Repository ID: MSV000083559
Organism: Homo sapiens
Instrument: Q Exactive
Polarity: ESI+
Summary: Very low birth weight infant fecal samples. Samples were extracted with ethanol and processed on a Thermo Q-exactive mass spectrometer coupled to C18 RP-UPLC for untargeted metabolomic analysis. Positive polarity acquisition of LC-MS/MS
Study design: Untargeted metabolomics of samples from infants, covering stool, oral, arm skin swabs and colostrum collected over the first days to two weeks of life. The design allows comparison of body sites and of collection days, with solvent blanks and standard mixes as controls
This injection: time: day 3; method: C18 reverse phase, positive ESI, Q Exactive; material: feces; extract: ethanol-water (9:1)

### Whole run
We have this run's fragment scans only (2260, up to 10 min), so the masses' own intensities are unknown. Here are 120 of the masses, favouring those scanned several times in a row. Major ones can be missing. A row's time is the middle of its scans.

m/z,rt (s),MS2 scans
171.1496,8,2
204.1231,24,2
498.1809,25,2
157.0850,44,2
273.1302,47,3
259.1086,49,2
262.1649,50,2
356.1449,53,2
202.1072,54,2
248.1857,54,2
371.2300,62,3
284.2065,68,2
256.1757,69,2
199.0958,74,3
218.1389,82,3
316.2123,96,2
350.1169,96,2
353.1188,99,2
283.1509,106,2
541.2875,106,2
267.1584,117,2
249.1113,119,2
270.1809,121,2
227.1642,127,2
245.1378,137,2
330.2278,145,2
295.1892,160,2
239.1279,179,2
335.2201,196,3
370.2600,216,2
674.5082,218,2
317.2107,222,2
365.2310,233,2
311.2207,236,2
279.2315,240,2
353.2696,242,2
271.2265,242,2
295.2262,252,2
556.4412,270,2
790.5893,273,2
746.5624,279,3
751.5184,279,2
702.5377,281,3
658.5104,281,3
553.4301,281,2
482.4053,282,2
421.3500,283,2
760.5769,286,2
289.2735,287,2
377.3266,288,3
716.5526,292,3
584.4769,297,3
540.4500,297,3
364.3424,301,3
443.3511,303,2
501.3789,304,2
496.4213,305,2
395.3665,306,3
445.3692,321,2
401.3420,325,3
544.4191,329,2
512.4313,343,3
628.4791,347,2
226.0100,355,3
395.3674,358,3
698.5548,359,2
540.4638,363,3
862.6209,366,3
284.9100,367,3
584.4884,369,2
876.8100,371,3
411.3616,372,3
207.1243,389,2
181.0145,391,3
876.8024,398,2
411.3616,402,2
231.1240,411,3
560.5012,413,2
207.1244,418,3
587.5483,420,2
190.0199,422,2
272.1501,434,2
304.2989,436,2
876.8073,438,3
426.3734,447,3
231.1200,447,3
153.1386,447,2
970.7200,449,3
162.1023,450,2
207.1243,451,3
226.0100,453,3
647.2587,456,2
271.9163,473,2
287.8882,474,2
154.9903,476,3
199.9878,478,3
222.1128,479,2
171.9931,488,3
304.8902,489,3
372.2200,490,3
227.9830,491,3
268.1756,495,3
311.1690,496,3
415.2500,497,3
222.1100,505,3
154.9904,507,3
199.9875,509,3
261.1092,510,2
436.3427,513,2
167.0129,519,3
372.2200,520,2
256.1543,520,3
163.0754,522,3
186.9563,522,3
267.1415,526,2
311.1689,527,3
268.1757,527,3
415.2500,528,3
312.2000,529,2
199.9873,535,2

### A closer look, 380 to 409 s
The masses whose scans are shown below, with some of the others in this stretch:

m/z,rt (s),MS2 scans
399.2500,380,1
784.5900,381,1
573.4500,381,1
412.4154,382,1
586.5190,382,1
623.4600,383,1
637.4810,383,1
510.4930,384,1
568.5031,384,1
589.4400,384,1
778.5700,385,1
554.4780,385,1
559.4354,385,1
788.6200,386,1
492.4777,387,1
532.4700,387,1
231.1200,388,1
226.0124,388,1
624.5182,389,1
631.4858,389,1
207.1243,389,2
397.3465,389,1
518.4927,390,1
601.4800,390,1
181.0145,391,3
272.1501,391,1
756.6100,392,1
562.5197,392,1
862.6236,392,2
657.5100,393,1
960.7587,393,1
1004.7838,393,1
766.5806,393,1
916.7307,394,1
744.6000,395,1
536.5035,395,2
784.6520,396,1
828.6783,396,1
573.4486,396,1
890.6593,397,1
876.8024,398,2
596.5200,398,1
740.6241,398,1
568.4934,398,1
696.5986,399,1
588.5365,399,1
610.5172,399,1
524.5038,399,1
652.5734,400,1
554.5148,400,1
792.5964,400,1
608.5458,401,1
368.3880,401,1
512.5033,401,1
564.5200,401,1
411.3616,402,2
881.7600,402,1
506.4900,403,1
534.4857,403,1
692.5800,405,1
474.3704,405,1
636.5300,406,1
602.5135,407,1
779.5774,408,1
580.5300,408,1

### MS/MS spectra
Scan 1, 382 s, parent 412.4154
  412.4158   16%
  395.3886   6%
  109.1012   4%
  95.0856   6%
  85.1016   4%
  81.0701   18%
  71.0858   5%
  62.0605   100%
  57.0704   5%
Level 3: NAE 24:0 | C26H53NO2 | [M+H]+.
Annotated peaks:
57.0704 C4H9+
62.0605 C2H8NO+
71.0858 C5H11+
81.0701 C6H9+
85.1016 C6H13+
95.0856 C7H11+
395.3886 C26H51O2+ (NH3 lost)
412.4158 C26H54NO2+ (precursor)

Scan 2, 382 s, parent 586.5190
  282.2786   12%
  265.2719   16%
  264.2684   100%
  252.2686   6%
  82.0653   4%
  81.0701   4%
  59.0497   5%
A weak lead: Cer 38:5;O2, C38H67NO3, [M+H]+. Confidence 0.55.
Annotated peaks:
59.0497 C3H7O+
81.0701 C6H9+
82.0653 C5H8N+
252.2686 C17H34N+
264.2684 C18H34N+
282.2786 C18H36NO+

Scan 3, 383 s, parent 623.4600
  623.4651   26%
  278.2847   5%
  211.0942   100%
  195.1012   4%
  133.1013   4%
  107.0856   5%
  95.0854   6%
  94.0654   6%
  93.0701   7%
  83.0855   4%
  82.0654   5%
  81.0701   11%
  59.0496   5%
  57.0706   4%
Best ion formula, uncertain: C38H64NaO5+. This ion alone may not settle the call. Confidence 0.55.
Annotated peaks:
59.0496 C3H7O+
81.0701 C6H9+
83.0855 C6H11+
93.0701 C7H9+
95.0854 C7H11+
107.0856 C8H11+
133.1013 C10H13+
195.1012 C11H15O3+
211.0942 C9H16NaO4+
623.4651 C38H64NaO5+ (precursor)

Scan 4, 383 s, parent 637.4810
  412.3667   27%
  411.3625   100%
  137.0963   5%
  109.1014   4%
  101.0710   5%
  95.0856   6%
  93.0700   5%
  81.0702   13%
Formula candidates: C36H65N2O7+ 0.10. By mass alone: 95.0856 C7H11+, 81.0702 C6H9+.

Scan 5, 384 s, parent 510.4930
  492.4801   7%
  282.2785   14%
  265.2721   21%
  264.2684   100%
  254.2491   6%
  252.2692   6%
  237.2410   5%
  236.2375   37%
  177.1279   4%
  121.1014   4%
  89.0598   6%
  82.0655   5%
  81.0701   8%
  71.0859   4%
By mass alone: 89.0598 C4H9O2+, 81.0701 C6H9+.

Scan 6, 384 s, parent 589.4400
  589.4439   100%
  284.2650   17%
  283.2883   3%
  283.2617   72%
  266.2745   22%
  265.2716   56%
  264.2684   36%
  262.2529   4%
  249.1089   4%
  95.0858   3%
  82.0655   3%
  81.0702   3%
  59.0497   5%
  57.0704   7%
By mass alone: 59.0497 C3H7O+, 57.0704 C4H9+.

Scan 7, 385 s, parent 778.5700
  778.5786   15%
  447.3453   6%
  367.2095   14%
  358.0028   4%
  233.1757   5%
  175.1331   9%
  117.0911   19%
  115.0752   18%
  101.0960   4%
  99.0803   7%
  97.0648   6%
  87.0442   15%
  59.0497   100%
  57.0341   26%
Best ion formula, uncertain: C43H82NNaO7P+. This ion alone may not settle the call. Confidence 0.62.
Annotated peaks:
57.0341 C3H5O+
59.0497 C3H7O+
87.0442 C4H7O2+
97.0648 C6H9O+
99.0803 C6H11O+
101.0960 C6H13O+
115.0752 C6H11O2+
117.0911 C6H13O2+
175.1331 C9H19O3+
233.1757 C12H25O4+
778.5786 C43H82NNaO7P+ (precursor)

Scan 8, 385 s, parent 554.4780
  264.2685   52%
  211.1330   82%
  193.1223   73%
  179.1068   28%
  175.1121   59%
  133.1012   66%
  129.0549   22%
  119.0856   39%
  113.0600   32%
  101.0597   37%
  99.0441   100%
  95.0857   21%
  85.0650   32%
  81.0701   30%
Formula candidates: C33H64NO5+ 0.81. If right, neutral C33H60O5, [M+NH4]+. If C33H64NO5+: assigned ions: 264.2685 C18H34N+, 211.1330 C12H19O3+, 193.1223 C12H17O2+, 179.1068 C11H15O2+, 175.1121 C12H15O+, 133.1012 C10H13+, 129.0549 C6H9O3+, 119.0856 C9H11+, 113.0600 C6H9O2+, 101.0597 C5H9O2+, 99.0441 C5H7O2+, 95.0857 C7H11+, 85.0650 C5H9O+, 81.0701 C6H9+.

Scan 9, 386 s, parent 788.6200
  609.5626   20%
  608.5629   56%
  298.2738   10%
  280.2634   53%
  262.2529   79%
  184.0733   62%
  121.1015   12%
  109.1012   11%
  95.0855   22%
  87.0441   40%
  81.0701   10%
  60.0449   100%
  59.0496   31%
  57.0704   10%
[M+H]+ of PC 36:1, C44H86NO8P (rule-based lipid annotation).
Annotated peaks:
57.0704 C4H9+
59.0496 C3H7O+
60.0449 C2H6NO+
81.0701 C6H9+
87.0441 C4H7O2+
95.0855 C7H11+
109.1012 C8H13+
121.1015 C9H13+
184.0733 C5H15NO4P+
262.2529 C18H32N+
280.2634 C18H34NO+
298.2738 C18H36NO2+
608.5629 C38H74NO4+ (C6H13O4P lost)
609.5626 C42H73O2+

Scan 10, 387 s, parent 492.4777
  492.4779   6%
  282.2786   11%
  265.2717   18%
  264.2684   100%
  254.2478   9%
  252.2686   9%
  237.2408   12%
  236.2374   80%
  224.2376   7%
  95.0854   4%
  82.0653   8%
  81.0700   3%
Lipid: Cer 32:1;O2 (C32H63NO3, [M+H-H2O]+).
Annotated peaks:
82.0653 C5H8N+
224.2376 C15H30N+
236.2374 C16H30N+
252.2686 C17H34N+
254.2478 C16H32NO+
264.2684 C18H34N+
282.2786 C18H36NO+
492.4779 C32H62NO2+ (precursor)

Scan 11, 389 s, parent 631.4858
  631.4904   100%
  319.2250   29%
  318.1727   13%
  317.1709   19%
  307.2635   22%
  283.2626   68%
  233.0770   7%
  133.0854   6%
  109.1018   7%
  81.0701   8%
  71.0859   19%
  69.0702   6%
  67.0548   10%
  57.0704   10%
By mass alone: 109.1018 C8H13+, 81.0701 C6H9+, 71.0859 C5H11+, 69.0702 C5H9+, 67.0548 C5H7+, 57.0704 C4H9+.

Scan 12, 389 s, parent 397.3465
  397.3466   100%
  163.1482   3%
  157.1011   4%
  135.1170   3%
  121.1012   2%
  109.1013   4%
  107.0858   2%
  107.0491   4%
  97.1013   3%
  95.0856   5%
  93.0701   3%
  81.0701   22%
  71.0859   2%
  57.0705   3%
Ion C28H45O+, likely [M+H]+ of C28H44O; structure open. Confidence 0.76.
Possible structures for C28H44O [M+H]+ (probability):
0.10 campesta-3,5-dien-7-one, CC(C)C(C)CCC(C)C1CCC2C3C(=O)C=C4C=CCCC4(C)C3CCC12C
0.90 other
Annotated peaks:
57.0705 C4H9+
71.0859 C5H11+
81.0701 C6H9+
93.0701 C7H9+
95.0856 C7H11+
97.1013 C7H13+
107.0491 C7H7O+
107.0858 C8H11+
109.1013 C8H13+
121.1012 C9H13+
135.1170 C10H15+
157.1011 C12H13+
163.1482 C12H19+
397.3466 C28H45O+ (precursor)

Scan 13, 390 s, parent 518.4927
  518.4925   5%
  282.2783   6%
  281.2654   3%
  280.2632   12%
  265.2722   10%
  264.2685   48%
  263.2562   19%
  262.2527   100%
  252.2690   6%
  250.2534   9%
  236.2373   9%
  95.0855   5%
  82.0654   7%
[M+H-H2O]+ of Cer 34:2;O2, C34H65NO3 (rule-based lipid annotation). Sum composition; the individual chains are not resolved.
Annotated peaks:
82.0654 C5H8N+
95.0855 C7H11+
236.2373 C16H30N+
250.2534 C17H32N+
252.2690 C17H34N+
262.2527 C18H32N+
264.2685 C18H34N+
280.2632 C18H34NO+
282.2783 C18H36NO+
518.4925 C34H64NO2+ (precursor)

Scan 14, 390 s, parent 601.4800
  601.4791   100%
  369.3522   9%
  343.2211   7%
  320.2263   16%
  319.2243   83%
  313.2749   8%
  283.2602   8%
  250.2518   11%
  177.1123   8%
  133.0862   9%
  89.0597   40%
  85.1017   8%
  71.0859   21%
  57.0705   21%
Ion C36H66NaO5+, likely [M+Na]+ of C36H66O5; structure open. This ion alone may not settle the call. Confidence 0.71.
Annotated peaks:
57.0705 C4H9+
71.0859 C5H11+
85.1017 C6H13+
313.2749 C19H37O3+
319.2243 C18H32NaO3+
369.3522 C27H45+
601.4791 C36H66NaO5+ (precursor)

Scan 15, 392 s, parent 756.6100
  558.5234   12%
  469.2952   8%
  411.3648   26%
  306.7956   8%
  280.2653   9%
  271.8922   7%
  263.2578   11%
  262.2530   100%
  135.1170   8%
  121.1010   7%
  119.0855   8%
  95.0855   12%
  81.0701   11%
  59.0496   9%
Formula candidates: C47H82NO6+ 0.12. By mass alone: 135.1170 C10H15+, 121.1010 C9H13+, 119.0855 C9H11+, 95.0855 C7H11+, 81.0701 C6H9+, 59.0496 C3H7O+.

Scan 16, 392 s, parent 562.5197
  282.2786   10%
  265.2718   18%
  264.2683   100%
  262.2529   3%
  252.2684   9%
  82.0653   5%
The fragments point to ceramide: Cer 18:1;O2/18:2, C36H67NO3, [M+H]+.
Annotated peaks:
82.0653 C5H8N+
252.2684 C17H34N+
264.2683 C18H34N+
282.2786 C18H36NO+

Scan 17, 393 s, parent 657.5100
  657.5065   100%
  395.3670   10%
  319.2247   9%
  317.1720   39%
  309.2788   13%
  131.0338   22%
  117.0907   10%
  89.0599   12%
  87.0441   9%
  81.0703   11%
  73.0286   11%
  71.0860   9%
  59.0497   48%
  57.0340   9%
By mass alone: 89.0599 C4H9O2+, 87.0441 C4H7O2+, 81.0703 C6H9+, 73.0286 C3H5O2+, 71.0860 C5H11+, 59.0497 C3H7O+, 57.0340 C3H5O+. Commonly read as 89.0599 (polyethylene glycol unit), though other structures fit.

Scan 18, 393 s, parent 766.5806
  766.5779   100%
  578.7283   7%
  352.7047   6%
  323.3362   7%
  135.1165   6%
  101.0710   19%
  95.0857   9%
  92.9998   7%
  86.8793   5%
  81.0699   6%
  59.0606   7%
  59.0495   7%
Best ion formula, uncertain: C42H81NNaO9+. This scan alone may not settle the call.

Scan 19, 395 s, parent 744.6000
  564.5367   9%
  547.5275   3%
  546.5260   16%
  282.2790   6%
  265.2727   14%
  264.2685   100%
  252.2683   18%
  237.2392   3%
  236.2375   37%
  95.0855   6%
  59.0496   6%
Ion C42H82NO9+, likely [M+H]+ of C42H81NO9; structure open. Confidence 0.99. Likely class: Sphingolipids.
Annotated peaks:
59.0496 C3H7O+
95.0855 C7H11+
236.2375 C16H30N+
252.2683 C17H34N+
264.2685 C18H34N+
282.2790 C18H36NO+
546.5260 C36H68NO2+ (C6H14O7 lost)
564.5367 C36H70NO3+ (C6H12O6 lost)

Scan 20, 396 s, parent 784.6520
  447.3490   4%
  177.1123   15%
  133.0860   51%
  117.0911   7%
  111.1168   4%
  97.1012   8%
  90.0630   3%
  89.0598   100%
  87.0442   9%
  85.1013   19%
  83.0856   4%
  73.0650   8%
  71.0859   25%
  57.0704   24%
Ion C42H90NO11+, likely [M+NH4]+ of C42H86O11; structure open. Confidence 0.92.
Possible structures for C42H86O11 [M+NH4]+ (probability):
0.43 CCCCCCCCCCCCCCCCCCCCCCOCCOCCOCCOCCOCCOCCOCCOCCOCCOCCO
0.03 CCCCCCCCCCCCCCCCCCCCOCC(C)OCC(C)OCCOCCOCCOCCOCCOCCOCCOCCO (in silico)
0.54 other
Annotated peaks:
57.0704 C4H9+
71.0859 C5H11+
73.0650 C4H9O+
85.1013 C6H13+
87.0442 C4H7O2+
97.1012 C7H13+
117.0911 C6H13O2+

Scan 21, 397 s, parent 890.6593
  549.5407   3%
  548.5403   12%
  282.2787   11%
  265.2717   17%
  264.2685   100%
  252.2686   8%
Ion C48H92NO13+, likely [M+H]+ of C48H91NO13; structure open. Confidence 0.99. Likely class: Sphingolipids.
Annotated peaks:
252.2686 C17H34N+
264.2685 C18H34N+
282.2787 C18H36NO+
548.5403 C36H70NO2+

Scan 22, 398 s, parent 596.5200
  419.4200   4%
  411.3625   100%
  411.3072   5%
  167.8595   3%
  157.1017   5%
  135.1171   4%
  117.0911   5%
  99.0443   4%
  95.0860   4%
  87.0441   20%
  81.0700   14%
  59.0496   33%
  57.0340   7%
By mass alone: 157.1017 C12H13+, 87.0441 C4H7O2+, 81.0700 C6H9+, 59.0496 C3H7O+, 57.0340 C3H5O+.

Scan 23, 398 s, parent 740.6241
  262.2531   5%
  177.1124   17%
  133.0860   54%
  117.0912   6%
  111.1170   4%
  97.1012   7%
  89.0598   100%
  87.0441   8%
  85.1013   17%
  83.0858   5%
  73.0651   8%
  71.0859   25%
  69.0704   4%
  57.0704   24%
Ion C40H86NO10+, likely [M+NH4]+ of C40H82O10; structure open. Confidence 0.91.
Possible structures for C40H82O10 [M+NH4]+ (probability):
0.16 CCCCCCCCCCCCCCCCCCCCCCOCCOCCOCCOCCOCCOCCOCCOCCOCCO (in silico)
0.84 other
Annotated peaks:
57.0704 C4H9+
71.0859 C5H11+
73.0651 C4H9O+
83.0858 C6H11+
85.1013 C6H13+
87.0441 C4H7O2+
97.1012 C7H13+
111.1170 C8H15+
117.0912 C6H13O2+
262.2531 C18H32N+

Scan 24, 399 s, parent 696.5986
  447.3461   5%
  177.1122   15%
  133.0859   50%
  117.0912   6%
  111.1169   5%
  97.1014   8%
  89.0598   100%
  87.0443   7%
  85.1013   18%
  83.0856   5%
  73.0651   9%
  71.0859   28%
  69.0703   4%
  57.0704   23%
Ion C38H82NO9+, likely [M+NH4]+ of C38H78O9; structure open. Confidence 0.97. Likely class: Organooxygen compounds.
Possible structures for C38H78O9 [M+NH4]+ (probability):
0.18 CCCCCCCCCCCCCCCCCCCCCCOCCOCCOCCOCCOCCOCCOCCOCCO (in silico)
0.82 other
Annotated peaks:
57.0704 C4H9+
69.0703 C5H9+
71.0859 C5H11+
73.0651 C4H9O+
83.0856 C6H11+
85.1013 C6H13+
87.0443 C4H7O2+
97.1014 C7H13+
111.1169 C8H15+
117.0912 C6H13O2+

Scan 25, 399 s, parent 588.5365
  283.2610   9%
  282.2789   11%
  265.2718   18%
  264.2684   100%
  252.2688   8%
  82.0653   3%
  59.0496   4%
Ion C38H70NO3+, likely [M+H]+ of C38H69NO3; structure open. Confidence 0.98. Likely class: Sphingolipids.
Annotated peaks:
252.2688 C17H34N+
264.2684 C18H34N+
282.2789 C18H36NO+

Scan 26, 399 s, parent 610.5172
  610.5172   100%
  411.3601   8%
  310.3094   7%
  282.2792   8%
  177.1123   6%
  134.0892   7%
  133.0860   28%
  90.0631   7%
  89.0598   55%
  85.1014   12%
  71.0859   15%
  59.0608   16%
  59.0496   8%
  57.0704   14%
Appears at about the same time as scan 25, and together they fit one molecule, C38H69NO3, as [M+H]+ there and [M+Na]+ here. [M+Na]+ of Cer 38:4;O2, C38H69NO3. This ion alone may not settle the call. Confidence 0.92.
Annotated peaks:
57.0704 C4H9+
59.0496 C3H7O+
71.0859 C5H11+
85.1014 C6H13+
282.2792 C18H36NO+
310.3094 C20H40NO+
610.5172 C38H69NNaO3+ (precursor)

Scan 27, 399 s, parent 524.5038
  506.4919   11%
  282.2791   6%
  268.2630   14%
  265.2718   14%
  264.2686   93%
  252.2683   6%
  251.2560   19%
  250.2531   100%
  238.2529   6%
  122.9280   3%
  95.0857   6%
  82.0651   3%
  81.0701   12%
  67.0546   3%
Lipid: Cer 33:1;O2 (C33H65NO3, [M+H]+).
Annotated peaks:
81.0701 C6H9+
95.0857 C7H11+
238.2529 C16H32N+
250.2531 C17H32N+
252.2683 C17H34N+
264.2686 C18H34N+
268.2630 C17H34NO+
282.2791 C18H36NO+
506.4919 C33H64NO2+ (H2O lost)

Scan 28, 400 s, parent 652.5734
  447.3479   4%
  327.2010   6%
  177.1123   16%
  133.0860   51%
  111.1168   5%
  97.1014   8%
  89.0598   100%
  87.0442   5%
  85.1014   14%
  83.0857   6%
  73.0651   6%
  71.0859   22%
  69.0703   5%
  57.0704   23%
Ion C36H78NO8+, likely [M+NH4]+ of C36H74O8; structure open. Confidence 0.97.
Possible structures for C36H74O8 [M+NH4]+ (probability):
0.17 CCCCCCCCCCCCCCCCCCCCCCOCCOCCOCCOCCOCCOCCOCCO (in silico)
0.83 other
Annotated peaks:
57.0704 C4H9+
69.0703 C5H9+
71.0859 C5H11+
73.0651 C4H9O+
83.0857 C6H11+
85.1014 C6H13+
87.0442 C4H7O2+
97.1014 C7H13+
111.1168 C8H15+
327.2010 C14H31O8+

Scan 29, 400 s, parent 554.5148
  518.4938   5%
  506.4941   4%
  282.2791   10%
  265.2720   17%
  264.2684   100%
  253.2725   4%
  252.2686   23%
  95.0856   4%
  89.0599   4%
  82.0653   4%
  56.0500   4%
Ion C34H68NO4+, likely [M+H]+ of C34H67NO4; structure open. Confidence 0.97.
Annotated peaks:
82.0653 C5H8N+
252.2686 C17H34N+
264.2684 C18H34N+
282.2791 C18H36NO+
518.4938 C34H64NO2+ (2 H2O lost)

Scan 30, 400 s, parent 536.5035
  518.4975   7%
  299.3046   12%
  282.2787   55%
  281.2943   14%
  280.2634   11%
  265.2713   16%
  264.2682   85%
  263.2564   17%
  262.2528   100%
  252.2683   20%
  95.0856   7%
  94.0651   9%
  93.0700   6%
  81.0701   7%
Cer 34:2;O2, C34H65NO3, [M+H]+; ceramide by its class-specific fragments.
Annotated peaks:
81.0701 C6H9+
93.0700 C7H9+
94.0651 C6H8N+
95.0856 C7H11+
252.2683 C17H34N+
262.2528 C18H32N+
264.2682 C18H34N+
280.2634 C18H34NO+
282.2787 C18H36NO+

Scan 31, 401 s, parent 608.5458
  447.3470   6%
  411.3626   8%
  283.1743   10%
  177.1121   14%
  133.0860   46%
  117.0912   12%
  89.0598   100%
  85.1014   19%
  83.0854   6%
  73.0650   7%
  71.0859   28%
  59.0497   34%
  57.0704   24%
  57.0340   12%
Ion C34H74NO7+, likely [M+NH4]+ of C34H70O7; structure open. Confidence 0.94.
Possible structures for C34H70O7 [M+NH4]+ (probability):
0.15 CCCCCCCCCCCCCCCCCCCCCCOCCOCCOCCOCCOCCOCCO (in silico)
0.03 CCCCCCCCCCCCCCCCCCCCCOCC(C)OCCOCCOCCOCCOCCO (in silico)
0.03 CCCCCCCCCCCCCCCCCCCCOCC(C)OCC(C)OCCOCCOCCOCCO (in silico)
0.79 other
Annotated peaks:
57.0340 C3H5O+
57.0704 C4H9+
59.0497 C3H7O+
71.0859 C5H11+
73.0650 C4H9O+
83.0854 C6H11+
85.1014 C6H13+
117.0912 C6H13O2+
283.1743 C12H27O7+

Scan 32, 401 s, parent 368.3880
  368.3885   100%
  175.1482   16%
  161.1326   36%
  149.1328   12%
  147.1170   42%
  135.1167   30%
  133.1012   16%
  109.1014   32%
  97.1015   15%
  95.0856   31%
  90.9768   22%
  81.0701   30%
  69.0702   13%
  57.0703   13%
Best ion formula, uncertain: C24H50NO+. This spectrum alone may not be enough to confirm it. Confidence 0.63.
Annotated peaks:
57.0703 C4H9+
69.0702 C5H9+
81.0701 C6H9+
95.0856 C7H11+
97.1015 C7H13+
109.1014 C8H13+
135.1167 C10H15+
149.1328 C11H17+
368.3885 C24H50NO+ (precursor)

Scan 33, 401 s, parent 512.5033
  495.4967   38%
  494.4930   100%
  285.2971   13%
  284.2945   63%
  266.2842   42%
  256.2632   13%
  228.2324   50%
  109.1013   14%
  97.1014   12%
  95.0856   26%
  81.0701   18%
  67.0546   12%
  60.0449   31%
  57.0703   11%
[M+H]+ of C32H65NO3. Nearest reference: Cer 32:0;O2; the fit is partial.
Annotated peaks:
95.0856 C7H11+
97.1014 C7H13+
109.1013 C8H13+
228.2324 C14H30NO+
256.2632 C16H34NO+
266.2842 C18H36N+
284.2945 C18H38NO+
494.4930 C32H64NO2+ (H2O lost)

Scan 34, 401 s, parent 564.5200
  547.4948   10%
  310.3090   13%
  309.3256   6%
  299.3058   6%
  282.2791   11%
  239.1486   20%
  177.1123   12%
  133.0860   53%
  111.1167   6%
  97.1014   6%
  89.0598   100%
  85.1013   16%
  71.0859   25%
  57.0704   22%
Ion C32H70NO6+, likely [M+NH4]+ of C32H66O6; structure open. Confidence 0.95.
Possible structures for C32H66O6 [M+NH4]+ (probability):
0.49 2-[2-[2-[2-(2-docosoxyethoxy)ethoxy]ethoxy]ethoxy]ethanol, CCCCCCCCCCCCCCCCCCCCCCOCCOCCOCCOCCOCCO
0.04 CCCCCCCCCCCCOCCOCCOCCOCCOCCOCCCCCCCCCC
0.47 other
Annotated peaks:
57.0704 C4H9+
71.0859 C5H11+
85.1013 C6H13+
97.1014 C7H13+
111.1167 C8H15+
239.1486 C10H23O6+
282.2791 C18H36NO+
310.3090 C20H40NO+
547.4948 C32H67O6+ (NH3 lost)

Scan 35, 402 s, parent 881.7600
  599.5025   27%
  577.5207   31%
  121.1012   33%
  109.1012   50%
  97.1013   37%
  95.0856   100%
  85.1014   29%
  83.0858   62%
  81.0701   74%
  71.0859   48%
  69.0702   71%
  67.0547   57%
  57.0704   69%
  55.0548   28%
Ion C55H102NaO6+, likely [M+Na]+ of C55H102O6; structure open. Confidence 0.89.
Annotated peaks:
55.0548 C4H7+
57.0704 C4H9+
67.0547 C5H7+
69.0702 C5H9+
71.0859 C5H11+
81.0701 C6H9+
83.0858 C6H11+
85.1014 C6H13+
95.0856 C7H11+
97.1013 C7H13+
109.1012 C8H13+
121.1012 C9H13+

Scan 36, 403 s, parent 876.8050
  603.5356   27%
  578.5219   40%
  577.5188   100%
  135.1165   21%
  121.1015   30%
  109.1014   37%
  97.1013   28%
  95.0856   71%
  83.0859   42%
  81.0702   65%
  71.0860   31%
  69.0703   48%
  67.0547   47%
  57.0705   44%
Elutes with scan 35, and together they fit one molecule, C55H102O6, as [M+Na]+ there and [M+NH4]+ here. Lipid: TG 52:2 (C55H102O6, [M+NH4]+). Only the total of carbons and double bonds is known.
Annotated peaks:
57.0705 C4H9+
67.0547 C5H7+
69.0703 C5H9+
71.0860 C5H11+
81.0702 C6H9+
83.0859 C6H11+
95.0856 C7H11+
97.1013 C7H13+
109.1014 C8H13+
121.1015 C9H13+
135.1165 C10H15+
577.5188 C37H69O4+
603.5356 C39H71O4+

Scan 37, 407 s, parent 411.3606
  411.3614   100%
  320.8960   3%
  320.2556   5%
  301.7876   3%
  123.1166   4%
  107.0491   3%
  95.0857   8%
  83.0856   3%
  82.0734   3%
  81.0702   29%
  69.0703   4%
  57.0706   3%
Ion C29H47O+, likely [M+H]+ of C29H46O; structure open. Confidence 0.82.
Possible structures for C29H46O [M+H]+ (probability):
0.53 Stigmasta-3,5-dien-7-one, CCC(CCC(C)C1CCC2C3C(=O)C=C4C=CCCC4(C)C3CCC12C)C(C)C
0.06 Stigmasta-4,6-dien-3-one, CCC(CCC(C)C1CCC2C3C=CC4=CC(=O)CCC4(C)C3CCC12C)C(C)C
0.05 CCC(CCC(C)C1CCC2C3CC(=O)C4=CC=CCC4(C)C3CCC12C)C(C)C
0.36 other
Annotated peaks:
57.0706 C4H9+
69.0703 C5H9+
81.0702 C6H9+
83.0856 C6H11+
95.0857 C7H11+
107.0491 C7H7O+
123.1166 C9H15+
411.3614 C29H47O+ (precursor)

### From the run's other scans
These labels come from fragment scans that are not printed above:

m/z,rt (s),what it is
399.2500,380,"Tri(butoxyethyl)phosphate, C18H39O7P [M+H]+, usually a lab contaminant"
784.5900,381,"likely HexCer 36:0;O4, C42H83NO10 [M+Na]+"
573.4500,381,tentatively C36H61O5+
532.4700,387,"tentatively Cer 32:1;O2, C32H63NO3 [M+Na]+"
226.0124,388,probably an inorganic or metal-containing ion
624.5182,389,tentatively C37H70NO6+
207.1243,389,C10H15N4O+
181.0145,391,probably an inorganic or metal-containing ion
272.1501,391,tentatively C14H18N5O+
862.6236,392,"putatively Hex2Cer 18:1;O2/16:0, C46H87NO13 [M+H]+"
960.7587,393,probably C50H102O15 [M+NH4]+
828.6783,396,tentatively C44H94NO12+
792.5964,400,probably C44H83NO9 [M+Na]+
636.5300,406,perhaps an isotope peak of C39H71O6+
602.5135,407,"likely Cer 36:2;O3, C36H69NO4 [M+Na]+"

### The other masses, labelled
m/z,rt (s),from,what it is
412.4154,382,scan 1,"NAE 24:0, C26H53NO2 [M+H]+"
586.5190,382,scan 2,"tentatively Cer 38:5;O2, C38H67NO3 [M+H]+"
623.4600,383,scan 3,tentatively C38H64NaO5+
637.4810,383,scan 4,no label
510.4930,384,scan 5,no label
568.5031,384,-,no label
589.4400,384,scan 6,no label
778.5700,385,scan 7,tentatively C43H82NNaO7P+
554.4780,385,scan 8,no label
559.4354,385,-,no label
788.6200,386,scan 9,"PC 36:1, C44H86NO8P [M+H]+"
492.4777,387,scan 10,"Cer 32:1;O2, C32H63NO3 [M+H-H2O]+"
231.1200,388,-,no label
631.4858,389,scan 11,no label
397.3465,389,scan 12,probably C28H44O [M+H]+
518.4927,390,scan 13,"Cer 34:2;O2, C34H65NO3 [M+H-H2O]+"
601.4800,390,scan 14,probably C36H66O5 [M+Na]+
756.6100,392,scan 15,no label
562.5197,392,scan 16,"Cer 18:1;O2/18:2, C36H67NO3 [M+H]+"
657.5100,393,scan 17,no label
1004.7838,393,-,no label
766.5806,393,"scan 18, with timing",probably [M+Na]+ of the molecule that gives 744.6000 (C42H81NO9)
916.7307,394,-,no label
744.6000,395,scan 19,probably C42H81NO9 [M+H]+
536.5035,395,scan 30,"Cer 34:2;O2, C34H65NO3 [M+H]+"
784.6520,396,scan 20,probably C42H86O11 [M+NH4]+
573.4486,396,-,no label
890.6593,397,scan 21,probably C48H91NO13 [M+H]+
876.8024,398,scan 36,"TG 52:2, C55H102O6 [M+NH4]+"
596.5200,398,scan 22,no label
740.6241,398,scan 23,probably C40H82O10 [M+NH4]+
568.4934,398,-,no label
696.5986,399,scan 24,probably C38H78O9 [M+NH4]+
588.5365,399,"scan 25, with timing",probably [M+H]+ of the molecule that gives 610.5172 (likely Cer 38:4;O2)
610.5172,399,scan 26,"likely Cer 38:4;O2, C38H69NO3 [M+Na]+"
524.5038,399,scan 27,"Cer 33:1;O2, C33H65NO3 [M+H]+"
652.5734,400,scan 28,probably C36H74O8 [M+NH4]+
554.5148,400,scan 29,probably C34H67NO4 [M+H]+
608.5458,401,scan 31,probably C34H70O7 [M+NH4]+
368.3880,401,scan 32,tentatively C24H50NO+
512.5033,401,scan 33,"tentatively Cer 32:0;O2 or an isomer, C32H65NO3 [M+H]+"
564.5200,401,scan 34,probably C32H66O6 [M+NH4]+
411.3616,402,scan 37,probably C29H46O [M+H]+
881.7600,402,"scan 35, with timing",probably [M+Na]+ of the molecule that gives 876.8024 (TG 52:2)
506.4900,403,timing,probably [M+H-H2O]+ of the molecule that gives 524.5038 (Cer 33:1;O2)
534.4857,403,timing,probably [M+Na]+ of the molecule that gives 512.5033 (tentatively Cer 32:0;O2 or an isomer)
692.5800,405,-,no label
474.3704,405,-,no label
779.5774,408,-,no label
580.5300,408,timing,probably [M+H]+ of the molecule that gives 602.5135 (likely Cer 36:2;O3)

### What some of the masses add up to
- At 395 s, 2 masses probably come from one molecule, C42H81NO9: 744.6000 [M+H]+ and 766.5806 [M+Na]+.
- At 398 s, 2 masses probably come from one molecule, TG 52:2 (C55H102O6): 876.8024 [M+NH4]+ and 881.7600 [M+Na]+.
- At 399 s, 2 masses probably come from one molecule, likely Cer 38:4;O2 (C38H69NO3): 610.5172 [M+Na]+ and 588.5365 [M+H]+.
- At 399 s, 2 masses probably come from one molecule, Cer 33:1;O2 (C33H65NO3): 524.5038 [M+H]+ and 506.4900 [M+H-H2O]+.
- At 401 s, 2 masses probably come from one molecule, tentatively Cer 32:0;O2 or an isomer (C32H65NO3): 512.5033 [M+H]+ and 534.4857 [M+Na]+.
- At 407 s, 2 masses probably come from one molecule, likely Cer 36:2;O3 (C36H69NO4): 602.5135 [M+Na]+ and 580.5300 [M+H]+.